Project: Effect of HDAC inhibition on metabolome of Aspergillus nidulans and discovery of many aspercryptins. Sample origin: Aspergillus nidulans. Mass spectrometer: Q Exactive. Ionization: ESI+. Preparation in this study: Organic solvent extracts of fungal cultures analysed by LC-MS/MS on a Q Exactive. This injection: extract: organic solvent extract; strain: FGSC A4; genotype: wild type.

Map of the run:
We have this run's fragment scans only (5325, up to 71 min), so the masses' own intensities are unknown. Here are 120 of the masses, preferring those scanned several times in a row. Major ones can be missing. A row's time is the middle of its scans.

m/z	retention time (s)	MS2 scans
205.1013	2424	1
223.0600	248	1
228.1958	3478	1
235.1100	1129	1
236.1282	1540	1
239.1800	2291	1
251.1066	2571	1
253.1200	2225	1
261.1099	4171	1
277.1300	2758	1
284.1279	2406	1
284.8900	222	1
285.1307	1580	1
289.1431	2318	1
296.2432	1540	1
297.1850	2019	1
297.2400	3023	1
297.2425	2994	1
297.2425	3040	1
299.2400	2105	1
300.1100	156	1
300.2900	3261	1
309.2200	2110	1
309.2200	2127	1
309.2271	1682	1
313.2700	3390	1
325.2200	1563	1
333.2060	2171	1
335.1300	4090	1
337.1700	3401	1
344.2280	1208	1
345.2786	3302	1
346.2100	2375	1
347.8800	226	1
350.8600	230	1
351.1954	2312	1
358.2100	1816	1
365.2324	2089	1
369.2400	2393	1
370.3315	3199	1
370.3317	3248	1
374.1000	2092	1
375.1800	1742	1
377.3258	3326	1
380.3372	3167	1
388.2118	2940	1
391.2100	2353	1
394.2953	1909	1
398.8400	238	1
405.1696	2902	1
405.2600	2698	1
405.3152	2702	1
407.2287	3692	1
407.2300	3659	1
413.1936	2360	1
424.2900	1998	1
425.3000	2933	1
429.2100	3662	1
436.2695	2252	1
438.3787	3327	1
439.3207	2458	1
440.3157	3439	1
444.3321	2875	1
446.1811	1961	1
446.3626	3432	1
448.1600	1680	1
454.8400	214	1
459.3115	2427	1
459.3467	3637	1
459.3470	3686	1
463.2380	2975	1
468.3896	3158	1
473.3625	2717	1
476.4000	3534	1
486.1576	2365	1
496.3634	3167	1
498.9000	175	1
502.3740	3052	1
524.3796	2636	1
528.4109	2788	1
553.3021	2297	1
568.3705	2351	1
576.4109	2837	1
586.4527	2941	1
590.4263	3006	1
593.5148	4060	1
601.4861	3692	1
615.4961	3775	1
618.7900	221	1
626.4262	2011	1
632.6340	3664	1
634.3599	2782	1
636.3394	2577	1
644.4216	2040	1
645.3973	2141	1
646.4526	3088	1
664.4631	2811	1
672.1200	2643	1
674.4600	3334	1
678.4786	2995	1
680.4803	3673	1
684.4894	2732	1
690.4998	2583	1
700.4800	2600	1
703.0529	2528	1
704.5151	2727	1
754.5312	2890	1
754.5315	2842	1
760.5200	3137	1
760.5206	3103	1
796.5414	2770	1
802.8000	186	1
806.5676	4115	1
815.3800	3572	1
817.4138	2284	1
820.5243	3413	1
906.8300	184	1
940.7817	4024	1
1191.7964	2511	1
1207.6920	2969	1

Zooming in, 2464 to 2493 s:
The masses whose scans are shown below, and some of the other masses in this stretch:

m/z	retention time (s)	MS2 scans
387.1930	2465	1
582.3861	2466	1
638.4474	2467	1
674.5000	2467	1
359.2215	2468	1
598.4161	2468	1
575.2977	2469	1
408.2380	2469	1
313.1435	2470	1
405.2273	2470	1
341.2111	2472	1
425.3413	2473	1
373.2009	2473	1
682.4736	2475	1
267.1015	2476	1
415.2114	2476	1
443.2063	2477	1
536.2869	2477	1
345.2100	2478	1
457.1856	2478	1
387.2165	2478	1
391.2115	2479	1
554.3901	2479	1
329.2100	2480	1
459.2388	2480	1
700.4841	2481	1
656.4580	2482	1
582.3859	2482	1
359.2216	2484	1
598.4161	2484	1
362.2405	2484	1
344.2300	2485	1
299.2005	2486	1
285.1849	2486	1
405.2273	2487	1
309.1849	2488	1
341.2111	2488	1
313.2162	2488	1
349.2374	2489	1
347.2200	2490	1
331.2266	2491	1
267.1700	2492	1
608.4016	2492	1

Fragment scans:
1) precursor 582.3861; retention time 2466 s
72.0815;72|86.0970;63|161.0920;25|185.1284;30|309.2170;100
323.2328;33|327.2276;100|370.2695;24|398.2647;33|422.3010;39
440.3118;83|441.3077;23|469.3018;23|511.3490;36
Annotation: Likely formula C29H51N5O7 ([M+H]+, ion C29H52N5O7+). Estimated probability 1.00. Likely class: Peptidomimetics.
Peaks: 72.0815: C4H10N+; 86.0970: C5H12N+; 161.0920: C6H13N2O3+; 185.1284: C9H17N2O2+; 398.2647: C20H36N3O5+; 422.3010: C23H40N3O4+; 440.3118: C23H42N3O5+; 441.3077: C22H41N4O5+; 469.3018: C23H41N4O6+; 511.3490: C26H47N4O6+ (C3H5NO lost)

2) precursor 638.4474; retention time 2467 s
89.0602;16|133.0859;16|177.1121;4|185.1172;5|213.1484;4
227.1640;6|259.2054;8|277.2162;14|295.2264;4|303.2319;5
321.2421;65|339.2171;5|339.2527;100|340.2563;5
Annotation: Likely formula C32H60O11 ([M+NH4]+, ion C32H64NO11+). Estimated probability 0.92.
Peaks: 89.0602: C4H9O2+; 133.0859: C6H13O3+; 177.1121: C8H17O4+; 185.1172: C10H17O3+; 227.1640: C13H23O3+; 259.2054: C18H27O+; 277.2162: C18H29O2+; 303.2319: C20H31O2+; 321.2421: C20H33O3+; 339.2171: C19H31O5+; 339.2527: C20H35O4+

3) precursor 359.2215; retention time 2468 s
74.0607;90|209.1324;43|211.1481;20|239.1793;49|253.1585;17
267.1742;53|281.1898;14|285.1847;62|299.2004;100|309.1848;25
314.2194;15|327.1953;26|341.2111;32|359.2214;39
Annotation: Composition C22H31O4+; not identified further. Estimated probability 1.00.
Peaks: 209.1324: C16H17+; 211.1481: C16H19+; 239.1793: C18H23+; 253.1585: C18H21O+; 267.1742: C19H23O+ (C3H8O3 lost); 281.1898: C20H25O+ (C2H6O3 lost); 285.1847: C19H25O2+ (C3H6O2 lost); 299.2004: C20H27O2+ (C2H4O2 lost); 309.1848: C21H25O2+; 327.1953: C21H27O3+ (CH4O lost); 341.2111: C22H29O3+ (H2O lost); 359.2214: precursor

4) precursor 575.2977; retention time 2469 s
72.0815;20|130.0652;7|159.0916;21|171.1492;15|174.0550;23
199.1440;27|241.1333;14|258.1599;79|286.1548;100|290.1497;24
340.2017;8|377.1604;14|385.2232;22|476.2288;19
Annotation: Likely formula C31H38N6O5 ([M+H]+, ion C31H39N6O5+). Estimated probability 0.79. Likely class: Carboxylic acids and derivatives.
Peaks: 72.0815: C4H10N+; 130.0652: C9H8N+; 159.0916: C10H11N2+; 171.1492: C9H19N2O+; 174.0550: C10H8NO2+; 199.1440: C10H19N2O2+; 241.1333: C15H17N2O+; 258.1599: C15H20N3O+; 385.2232: C21H29N4O3+; 476.2288: C26H30N5O4+ (C5H9NO lost)

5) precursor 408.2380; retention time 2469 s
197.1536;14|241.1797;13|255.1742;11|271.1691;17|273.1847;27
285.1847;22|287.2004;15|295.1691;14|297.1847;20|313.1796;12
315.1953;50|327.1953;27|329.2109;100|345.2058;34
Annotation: Likely formula C22H30O6 ([M+NH4]+, ion C22H34NO6+). Estimated probability 0.91.
Peaks: 197.1536: C12H21O2+; 241.1797: C14H25O3+; 255.1742: C18H23O+; 271.1691: C18H23O2+; 273.1847: C18H25O2+; 285.1847: C19H25O2+; 287.2004: C19H27O2+; 295.1691: C20H23O2+; 297.1847: C20H25O2+; 313.1796: C20H25O3+; 315.1953: C20H27O3+ (C2H7NO3 lost); 327.1953: C21H27O3+; 329.2109: C21H29O3+ (CH5NO3 lost); 345.2058: C21H29O4+ (CH5NO2 lost)

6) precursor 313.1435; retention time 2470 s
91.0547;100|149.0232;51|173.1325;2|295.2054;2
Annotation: Composition C19H21O4+; not identified further. Estimated probability 1.00. Likely class: Benzene and substituted derivatives.
Peaks: 91.0547: C7H7+; 149.0232: C8H5O3+

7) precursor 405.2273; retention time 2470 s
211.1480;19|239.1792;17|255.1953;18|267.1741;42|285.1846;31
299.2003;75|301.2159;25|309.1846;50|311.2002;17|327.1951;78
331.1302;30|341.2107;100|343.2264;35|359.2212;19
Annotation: Likely formula C23H32O6 ([M+H]+, ion C23H33O6+).

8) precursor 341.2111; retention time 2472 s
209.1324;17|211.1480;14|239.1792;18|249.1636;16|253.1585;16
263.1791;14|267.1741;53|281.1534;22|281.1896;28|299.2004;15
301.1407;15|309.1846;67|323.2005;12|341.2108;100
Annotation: Composition C22H29O3+; not identified further. Estimated probability 1.00.
Peaks: 209.1324: C16H17+; 211.1480: C16H19+; 239.1792: C18H23+; 249.1636: C19H21+ (C3H8O3 lost); 253.1585: C18H21O+ (C4H8O2 lost); 267.1741: C19H23O+ (C3H6O2 lost); 281.1534: C19H21O2+ (C3H8O lost); 299.2004: C20H27O2+ (C2H2O lost); 309.1846: C21H25O2+ (CH4O lost); 323.2005: C22H27O2+ (H2O lost); 341.2108: precursor

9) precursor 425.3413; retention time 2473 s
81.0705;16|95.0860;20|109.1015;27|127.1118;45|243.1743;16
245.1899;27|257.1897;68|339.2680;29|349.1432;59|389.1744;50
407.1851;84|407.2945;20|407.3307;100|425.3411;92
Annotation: Best ion formula, uncertain: C29H45O2+. Estimated probability 0.79.
Peaks: 81.0705: C6H9+; 95.0860: C7H11+; 109.1015: C8H13+; 127.1118: C8H15O+; 243.1743: C17H23O+; 245.1899: C17H25O+; 339.2680: C24H35O+ (C5H10O lost); 407.3307: C29H43O+ (H2O lost); 425.3411: precursor

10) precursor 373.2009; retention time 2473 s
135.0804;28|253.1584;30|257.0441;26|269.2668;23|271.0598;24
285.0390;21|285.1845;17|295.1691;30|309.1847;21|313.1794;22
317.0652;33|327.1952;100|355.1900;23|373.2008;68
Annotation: Likely formula C22H28O5 ([M+H]+, ion C22H29O5+). Estimated probability 0.91.
Peaks: 135.0804: C9H11O+; 253.1584: C18H21O+; 295.1691: C20H23O2+ (C2H6O3 lost); 309.1847: C21H25O2+ (CH2O2 + H2O lost); 327.1952: C21H27O3+ (CH2O2 lost); 373.2008: precursor

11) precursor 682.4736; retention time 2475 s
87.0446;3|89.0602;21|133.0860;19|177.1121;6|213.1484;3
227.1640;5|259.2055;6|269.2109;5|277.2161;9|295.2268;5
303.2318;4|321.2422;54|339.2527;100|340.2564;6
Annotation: Likely formula C34H64O12 ([M+NH4]+, ion C34H68NO12+). Estimated probability 0.90.
Peaks: 89.0602: C4H9O2+; 133.0860: C6H13O3+; 177.1121: C8H17O4+; 227.1640: C13H23O3+; 259.2055: C18H27O+; 269.2109: C16H29O3+; 277.2161: C18H29O2+; 295.2268: C18H31O3+; 303.2318: C20H31O2+; 321.2422: C20H33O3+; 339.2527: C20H35O4+

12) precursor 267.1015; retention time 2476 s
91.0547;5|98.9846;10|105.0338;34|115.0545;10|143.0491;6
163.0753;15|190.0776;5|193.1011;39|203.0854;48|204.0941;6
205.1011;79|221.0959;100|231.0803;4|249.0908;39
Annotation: Composition C17H15O3+; not identified further. Estimated probability 1.00. Likely class: Dihydrofurans.
Peaks: 91.0547: C7H7+; 105.0338: C7H5O+; 115.0545: C9H7+; 143.0491: C10H7O+; 163.0753: C10H11O2+; 193.1011: C15H13+ (C2H2O3 lost); 203.0854: C16H11+ (CH2O2 + H2O lost); 205.1011: C16H13+ (CH2O3 lost); 221.0959: C16H13O+ (CH2O2 lost); 231.0803: C17H11O+ (2 H2O lost); 249.0908: C17H13O2+ (H2O lost)

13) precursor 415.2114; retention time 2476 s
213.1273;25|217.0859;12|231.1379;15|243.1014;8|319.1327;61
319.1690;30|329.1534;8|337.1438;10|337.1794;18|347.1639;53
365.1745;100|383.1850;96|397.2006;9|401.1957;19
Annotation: Composition C24H31O6+; not identified further. Estimated probability 1.00.
Peaks: 213.1273: C15H17O+; 217.0859: C13H13O3+; 231.1379: C15H19O2+; 243.1014: C15H15O3+; 319.1327: C21H19O3+; 319.1690: C22H23O2+; 329.1534: C23H21O2+; 337.1438: C21H21O4+; 347.1639: C23H23O3+; 365.1745: C23H25O4+; 383.1850: C23H27O5+ (CH4O lost); 397.2006: C24H29O5+ (H2O lost); 401.1957: C23H29O6+ (CH2 lost)

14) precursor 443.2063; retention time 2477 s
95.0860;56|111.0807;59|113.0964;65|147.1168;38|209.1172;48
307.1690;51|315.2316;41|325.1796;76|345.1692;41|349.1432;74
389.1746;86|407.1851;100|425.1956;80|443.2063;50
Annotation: Composition C25H31O7+; not identified further. Estimated probability 0.94.
Peaks: 95.0860: C7H11+; 111.0807: C7H11O+; 113.0964: C7H13O+; 147.1168: C11H15+; 209.1172: C12H17O3+; 307.1690: C21H23O2+; 325.1796: C21H25O3+; 349.1432: C22H21O4+; 389.1746: C25H25O4+ (3 H2O lost); 407.1851: C25H27O5+ (2 H2O lost); 425.1956: C25H29O6+ (H2O lost); 443.2063: precursor

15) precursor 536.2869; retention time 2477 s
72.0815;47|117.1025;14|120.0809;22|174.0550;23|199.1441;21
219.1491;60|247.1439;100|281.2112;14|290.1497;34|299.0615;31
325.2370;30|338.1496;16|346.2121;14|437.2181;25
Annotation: Likely formula C29H37N5O5 ([M+H]+, ion C29H38N5O5+). Estimated probability 0.77.
Peaks: 72.0815: C4H10N+; 117.1025: C5H13N2O+; 120.0809: C8H10N+; 174.0550: C10H8NO2+; 199.1441: C10H19N2O2+; 219.1491: C13H19N2O+; 247.1439: C14H19N2O2+; 281.2112: C17H29O3+; 290.1497: C15H20N3O3+; 437.2181: C24H29N4O4+ (C5H9NO lost)

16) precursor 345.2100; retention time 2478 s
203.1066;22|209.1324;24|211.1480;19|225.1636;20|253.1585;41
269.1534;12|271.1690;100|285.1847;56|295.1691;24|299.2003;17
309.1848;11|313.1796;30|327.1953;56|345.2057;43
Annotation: No confident match or formula.

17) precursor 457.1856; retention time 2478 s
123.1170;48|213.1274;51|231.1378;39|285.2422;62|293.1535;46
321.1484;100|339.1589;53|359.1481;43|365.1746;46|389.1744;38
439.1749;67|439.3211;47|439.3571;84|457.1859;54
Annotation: Composition C25H29O8+; not identified further. Estimated probability 0.98.
Peaks: 123.1170: C9H15+; 213.1274: C15H17O+; 231.1378: C15H19O2+; 293.1535: C20H21O2+; 321.1484: C21H21O3+; 339.1589: C21H23O4+; 365.1746: C23H25O4+ (C2H4O4 lost); 439.1749: C25H27O7+ (H2O lost); 457.1859: precursor
Chance of each structure for C25H28O8 [M+H]+: Dehydroaustinol, C=C1C2(C=CC(=O)OC2(C)C)CCC2(C)C13OC14C(=O)OC(C)(C(=C)C12C(=O)OC4C)C3O (7%); Brasilianoid I, C=C1C2(C)OC(=O)C3(O)C(C)OC(=O)C13C1(C)CCC3(C=CC(=O)OC3(C)C)C(C)=C1C2=O (6%); not listed (87%)

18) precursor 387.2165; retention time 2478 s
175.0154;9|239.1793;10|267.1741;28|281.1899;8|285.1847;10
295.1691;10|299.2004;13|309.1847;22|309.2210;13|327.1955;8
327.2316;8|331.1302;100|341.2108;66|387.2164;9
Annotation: Likely formula C23H30O5 ([M+H]+, ion C23H31O5+). Estimated probability 0.85.
Peaks: 239.1793: C18H23+; 267.1741: C19H23O+; 281.1899: C20H25O+; 285.1847: C19H25O2+; 295.1691: C20H23O2+ (C3H8O3 lost); 299.2004: C20H27O2+ (C3H4O3 lost); 309.1847: C21H25O2+ (C2H6O3 lost); 309.2210: C22H29O+ (CH2O4 lost); 327.1955: C21H27O3+ (C2H4O2 lost); 341.2108: C22H29O3+ (CH2O2 lost); 387.2164: precursor

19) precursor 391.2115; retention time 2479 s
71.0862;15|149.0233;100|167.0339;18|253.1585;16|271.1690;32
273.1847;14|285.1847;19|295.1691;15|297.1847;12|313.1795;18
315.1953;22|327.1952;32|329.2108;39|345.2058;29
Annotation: Likely formula C22H30O6 ([M+H]+, ion C22H31O6+). Estimated probability 0.97.
Peaks: 71.0862: C5H11+; 149.0233: C8H5O3+; 167.0339: C8H7O4+; 253.1585: C18H21O+; 271.1690: C18H23O2+; 273.1847: C18H25O2+; 285.1847: C19H25O2+; 295.1691: C20H23O2+; 297.1847: C20H25O2+ (C2H6O4 lost); 313.1795: C20H25O3+ (C2H6O3 lost); 315.1953: C20H27O3+ (C2H4O3 lost); 327.1952: C21H27O3+ (CH2O2 + H2O lost); 329.2108: C21H29O3+ (CH2O3 lost); 345.2058: C21H29O4+ (CH2O2 lost)

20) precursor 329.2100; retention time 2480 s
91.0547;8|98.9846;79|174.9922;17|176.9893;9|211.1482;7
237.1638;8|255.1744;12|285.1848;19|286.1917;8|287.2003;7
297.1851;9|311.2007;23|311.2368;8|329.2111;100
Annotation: Best ion formula, uncertain: C21H29O3+.

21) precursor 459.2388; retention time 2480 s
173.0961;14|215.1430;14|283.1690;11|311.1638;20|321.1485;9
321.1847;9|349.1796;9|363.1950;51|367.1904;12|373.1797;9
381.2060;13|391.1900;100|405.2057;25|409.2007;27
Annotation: Composition C26H35O7+; not identified further.

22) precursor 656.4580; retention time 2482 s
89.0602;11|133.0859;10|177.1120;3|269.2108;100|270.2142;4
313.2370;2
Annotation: Likely formula C32H62O12 ([M+NH4]+, ion C32H66NO12+).

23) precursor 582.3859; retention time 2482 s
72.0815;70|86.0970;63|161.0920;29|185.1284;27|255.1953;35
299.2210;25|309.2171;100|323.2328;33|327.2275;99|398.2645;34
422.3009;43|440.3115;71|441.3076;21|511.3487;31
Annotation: Likely formula C29H51N5O7 ([M+H]+, ion C29H52N5O7+). Estimated probability 0.99. Likely class: Peptidomimetics.
Peaks: 72.0815: C4H10N+; 86.0970: C5H12N+; 161.0920: C6H13N2O3+; 185.1284: C9H17N2O2+; 255.1953: C15H27O3+; 422.3009: C23H40N3O4+; 440.3115: C23H42N3O5+; 441.3076: C22H41N4O5+; 511.3487: C26H47N4O6+ (C3H5NO lost)

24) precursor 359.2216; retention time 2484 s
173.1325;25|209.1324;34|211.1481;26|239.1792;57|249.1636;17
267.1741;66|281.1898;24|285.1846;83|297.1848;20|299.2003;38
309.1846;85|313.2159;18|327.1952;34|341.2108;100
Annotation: Composition C22H31O4+; not identified further. Estimated probability 1.00.
Peaks: 173.1325: C13H17+; 209.1324: C16H17+; 211.1481: C16H19+; 239.1792: C18H23+; 249.1636: C19H21+; 267.1741: C19H23O+ (C3H8O3 lost); 281.1898: C20H25O+ (C2H6O3 lost); 285.1846: C19H25O2+ (C3H6O2 lost); 297.1848: C20H25O2+ (C2H6O2 lost); 299.2003: C20H27O2+ (C2H4O2 lost); 309.1846: C21H25O2+; 313.2159: C21H29O2+ (CH2O2 lost); 327.1952: C21H27O3+ (CH4O lost); 341.2108: C22H29O3+ (H2O lost)

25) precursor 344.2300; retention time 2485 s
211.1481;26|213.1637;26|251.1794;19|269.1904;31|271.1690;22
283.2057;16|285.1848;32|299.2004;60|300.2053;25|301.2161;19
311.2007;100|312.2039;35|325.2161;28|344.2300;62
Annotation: No annotation.

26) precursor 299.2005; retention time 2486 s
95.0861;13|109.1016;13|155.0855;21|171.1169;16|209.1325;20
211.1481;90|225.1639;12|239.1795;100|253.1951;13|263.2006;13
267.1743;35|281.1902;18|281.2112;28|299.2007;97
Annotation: Composition C20H27O2+; not identified further. Estimated probability 1.00.
Peaks: 95.0861: C7H11+; 109.1016: C8H13+; 155.0855: C12H11+; 171.1169: C13H15+; 209.1325: C16H17+ (C4H10O2 lost); 211.1481: C16H19+ (C4H8O2 lost); 225.1639: C17H21+ (C3H6O2 lost); 239.1795: C18H23+ (C2H4O2 lost); 253.1951: C19H25+ (CH2O2 lost); 267.1743: C19H23O+ (CH4O lost); 281.1902: C20H25O+ (H2O lost); 299.2007: precursor

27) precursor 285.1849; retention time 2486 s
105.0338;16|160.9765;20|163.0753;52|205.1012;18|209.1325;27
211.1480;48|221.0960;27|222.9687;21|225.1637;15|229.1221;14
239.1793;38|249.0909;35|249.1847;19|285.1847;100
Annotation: Composition C19H25O2+; not identified further. Estimated probability 0.99.
Peaks: 105.0338: C7H5O+; 163.0753: C10H11O2+; 205.1012: C16H13+; 209.1325: C16H17+ (C3H8O2 lost); 211.1480: C16H19+ (C3H6O2 lost); 225.1637: C17H21+ (C2H4O2 lost); 229.1221: C15H17O2+ (C4H8 lost); 239.1793: C18H23+ (CH2O2 lost); 285.1847: precursor

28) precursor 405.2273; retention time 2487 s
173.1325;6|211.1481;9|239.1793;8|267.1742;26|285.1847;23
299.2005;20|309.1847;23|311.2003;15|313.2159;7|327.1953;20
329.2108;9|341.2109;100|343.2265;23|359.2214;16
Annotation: Likely formula C23H32O6 ([M+H]+, ion C23H33O6+). Estimated probability 0.94.
Peaks: 173.1325: C13H17+; 211.1481: C16H19+; 239.1793: C18H23+; 267.1742: C19H23O+; 285.1847: C19H25O2+; 299.2005: C20H27O2+; 309.1847: C21H25O2+; 311.2003: C21H27O2+ (C2H6O4 lost); 313.2159: C21H29O2+ (C2H4O4 lost); 327.1953: C21H27O3+ (C2H6O3 lost); 329.2108: C21H29O3+ (C2H4O3 lost); 341.2109: C22H29O3+ (CH2O2 + H2O lost); 343.2265: C22H31O3+ (CH2O3 lost); 359.2214: C22H31O4+ (CH2O2 lost)

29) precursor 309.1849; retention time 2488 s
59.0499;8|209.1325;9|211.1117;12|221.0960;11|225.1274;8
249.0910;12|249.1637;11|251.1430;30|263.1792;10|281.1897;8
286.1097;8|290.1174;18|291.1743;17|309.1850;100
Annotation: Composition C21H25O2+; not identified further. Estimated probability 0.98.
Peaks: 59.0499: C3H7O+; 209.1325: C16H17+; 211.1117: C15H15O+ (C6H10O lost); 221.0960: C16H13O+ (C5H12O lost); 225.1274: C16H17O+ (C5H8O lost); 249.1637: C19H21+ (C2H4O2 lost); 251.1430: C18H19O+ (C3H6O lost); 263.1792: C20H23+ (CH2O2 lost); 281.1897: C20H25O+ (CO lost); 291.1743: C21H23O+ (H2O lost); 309.1850: precursor
Chance of each structure for C21H26O3 [M+H-H2O]+: Neridienone A, CC(=O)C1=CCC2C3C=CC4=CC(=O)CCC4(C)C3CC(O)C12C (6%); Cc1ccc2c3c1CC(=O)CCC(C)(O)C3(C)C(=O)C(C(C)C)=C2 (3%); CC12CCC(=O)C=C1C=CC1C2CCC23CCC(=O)OC2CCC13 (3%); not listed (88%)

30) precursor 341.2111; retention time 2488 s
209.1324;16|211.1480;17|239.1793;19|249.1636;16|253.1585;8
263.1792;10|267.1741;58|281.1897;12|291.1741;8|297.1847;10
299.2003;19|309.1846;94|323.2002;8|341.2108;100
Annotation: Composition C22H29O3+; not identified further. Estimated probability 1.00.
Peaks: 209.1324: C16H17+; 211.1480: C16H19+; 239.1793: C18H23+; 249.1636: C19H21+ (C3H8O3 lost); 253.1585: C18H21O+ (C4H8O2 lost); 263.1792: C20H23+ (C2H6O3 lost); 267.1741: C19H23O+ (C3H6O2 lost); 281.1897: C20H25O+ (C2H4O2 lost); 291.1741: C21H23O+; 297.1847: C20H25O2+ (C2H4O lost); 299.2003: C20H27O2+ (C2H2O lost); 309.1846: C21H25O2+ (CH4O lost); 323.2002: C22H27O2+ (H2O lost); 341.2108: precursor

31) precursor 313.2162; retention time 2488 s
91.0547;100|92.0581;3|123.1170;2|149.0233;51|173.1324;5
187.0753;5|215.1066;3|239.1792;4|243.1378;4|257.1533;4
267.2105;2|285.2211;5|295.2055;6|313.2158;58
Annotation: Composition C21H29O2+; not identified further. Estimated probability 0.95.
Peaks: 91.0547: C7H7+; 173.1324: C13H17+; 187.0753: C12H11O2+; 285.2211: C20H29O+ (CO lost); 295.2055: C21H27O+ (H2O lost); 313.2158: precursor

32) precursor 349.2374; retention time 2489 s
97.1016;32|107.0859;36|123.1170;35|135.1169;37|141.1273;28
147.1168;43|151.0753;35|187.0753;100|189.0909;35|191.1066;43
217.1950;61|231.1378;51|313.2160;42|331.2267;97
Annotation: Composition C21H33O4+; not identified further. Estimated probability 1.00. Likely class: Prenol lipids.
Peaks: 97.1016: C7H13+; 107.0859: C8H11+; 123.1170: C9H15+; 135.1169: C10H15+; 141.1273: C9H17O+; 147.1168: C11H15+; 151.0753: C9H11O2+; 187.0753: C12H11O2+; 189.0909: C12H13O2+; 191.1066: C12H15O2+; 217.1950: C16H25+; 231.1378: C15H19O2+; 313.2160: C21H29O2+ (2 H2O lost); 331.2267: C21H31O3+ (H2O lost)

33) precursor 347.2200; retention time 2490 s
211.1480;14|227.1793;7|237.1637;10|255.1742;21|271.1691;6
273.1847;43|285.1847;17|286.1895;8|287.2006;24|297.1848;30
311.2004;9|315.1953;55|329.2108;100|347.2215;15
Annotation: Likely formula C21H30O4 ([M+H]+, ion C21H31O4+). Estimated probability 0.89.
Peaks: 211.1480: C16H19+; 227.1793: C17H23+; 237.1637: C18H21+; 255.1742: C18H23O+ (C3H8O3 lost); 271.1691: C18H23O2+ (C3H8O2 lost); 273.1847: C18H25O2+ (C3H6O2 lost); 285.1847: C19H25O2+ (C2H6O2 lost); 287.2006: C19H27O2+ (C2H4O2 lost); 297.1848: C20H25O2+; 311.2004: C21H27O2+ (2 H2O lost); 315.1953: C20H27O3+ (CH4O lost); 329.2108: C21H29O3+ (H2O lost); 347.2215: precursor

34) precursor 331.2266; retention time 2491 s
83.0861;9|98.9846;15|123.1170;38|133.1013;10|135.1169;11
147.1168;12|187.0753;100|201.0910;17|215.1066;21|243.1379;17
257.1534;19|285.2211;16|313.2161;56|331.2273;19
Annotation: Composition C21H31O3+; not identified further. Estimated probability 0.99.
Peaks: 83.0861: C6H11+; 123.1170: C9H15+; 133.1013: C10H13+; 135.1169: C10H15+; 147.1168: C11H15+; 187.0753: C12H11O2+; 201.0910: C13H13O2+; 215.1066: C14H15O2+; 243.1379: C16H19O2+ (C5H12O lost); 257.1534: C17H21O2+ (C4H10O lost); 285.2211: C20H29O+ (CH2O2 lost); 313.2161: C21H29O2+ (H2O lost); 331.2273: precursor

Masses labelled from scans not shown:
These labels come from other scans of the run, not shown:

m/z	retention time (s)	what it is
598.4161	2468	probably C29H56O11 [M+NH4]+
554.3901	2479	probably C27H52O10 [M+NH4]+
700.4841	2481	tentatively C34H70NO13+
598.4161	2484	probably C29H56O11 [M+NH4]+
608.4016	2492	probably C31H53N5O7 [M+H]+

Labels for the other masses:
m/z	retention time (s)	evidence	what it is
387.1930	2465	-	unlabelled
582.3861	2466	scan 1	probably C29H51N5O7 [M+H]+
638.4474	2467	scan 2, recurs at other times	probably C32H60O11 [M+NH4]+ (perhaps background, or a peak's tail)
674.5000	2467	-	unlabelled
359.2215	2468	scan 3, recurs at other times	C22H31O4+ (perhaps background, or a peak's tail)
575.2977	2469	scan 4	probably C31H38N6O5 [M+H]+
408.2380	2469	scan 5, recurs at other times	probably C22H30O6 [M+NH4]+ (perhaps background, or a peak's tail)
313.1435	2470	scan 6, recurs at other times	C19H21O4+ (perhaps background, or a peak's tail)
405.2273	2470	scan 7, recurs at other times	probably C23H32O6 [M+H]+ (perhaps background, or a peak's tail)
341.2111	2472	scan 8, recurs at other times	C22H29O3+ (perhaps background, or a peak's tail)
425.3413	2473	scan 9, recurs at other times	tentatively C29H45O2+ (perhaps background, or a peak's tail)
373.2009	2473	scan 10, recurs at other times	probably C22H28O5 [M+H]+ (perhaps background, or a peak's tail)
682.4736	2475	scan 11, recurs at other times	probably C34H64O12 [M+NH4]+ (perhaps background, or a peak's tail)
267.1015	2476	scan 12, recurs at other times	C17H15O3+ (perhaps background, or a peak's tail)
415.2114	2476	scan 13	C24H31O6+
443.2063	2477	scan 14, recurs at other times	C25H31O7+ (perhaps background, or a peak's tail)
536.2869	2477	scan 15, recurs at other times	probably C29H37N5O5 [M+H]+ (perhaps background, or a peak's tail)
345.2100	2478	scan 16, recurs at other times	unlabelled (perhaps background, or a peak's tail)
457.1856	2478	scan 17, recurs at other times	C25H29O8+ (perhaps background, or a peak's tail)
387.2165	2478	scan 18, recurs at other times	probably C23H30O5 [M+H]+ (perhaps background, or a peak's tail)
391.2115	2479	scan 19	probably C22H30O6 [M+H]+
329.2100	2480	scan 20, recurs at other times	tentatively C21H29O3+ (perhaps background, or a peak's tail)
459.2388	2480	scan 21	probably C26H35O7+
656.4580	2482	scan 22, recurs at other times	probably C32H62O12 [M+NH4]+ (perhaps background, or a peak's tail)
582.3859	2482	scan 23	probably C29H51N5O7 [M+H]+
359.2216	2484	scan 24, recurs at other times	C22H31O4+ (perhaps background, or a peak's tail)
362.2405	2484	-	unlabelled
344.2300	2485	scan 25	unlabelled
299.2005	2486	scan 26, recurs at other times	C20H27O2+ (perhaps background, or a peak's tail)
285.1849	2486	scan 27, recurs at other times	C19H25O2+ (perhaps background, or a peak's tail)
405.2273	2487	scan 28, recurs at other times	probably C23H32O6 [M+H]+ (perhaps background, or a peak's tail)
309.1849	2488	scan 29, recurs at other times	C21H25O2+ (perhaps background, or a peak's tail)
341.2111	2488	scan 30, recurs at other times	C22H29O3+ (perhaps background, or a peak's tail)
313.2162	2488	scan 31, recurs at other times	C21H29O2+ (perhaps background, or a peak's tail)
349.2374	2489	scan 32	C21H33O4+
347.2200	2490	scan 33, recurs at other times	probably C21H30O4 [M+H]+ (perhaps background, or a peak's tail)
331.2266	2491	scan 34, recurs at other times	C21H31O3+ (perhaps background, or a peak's tail)
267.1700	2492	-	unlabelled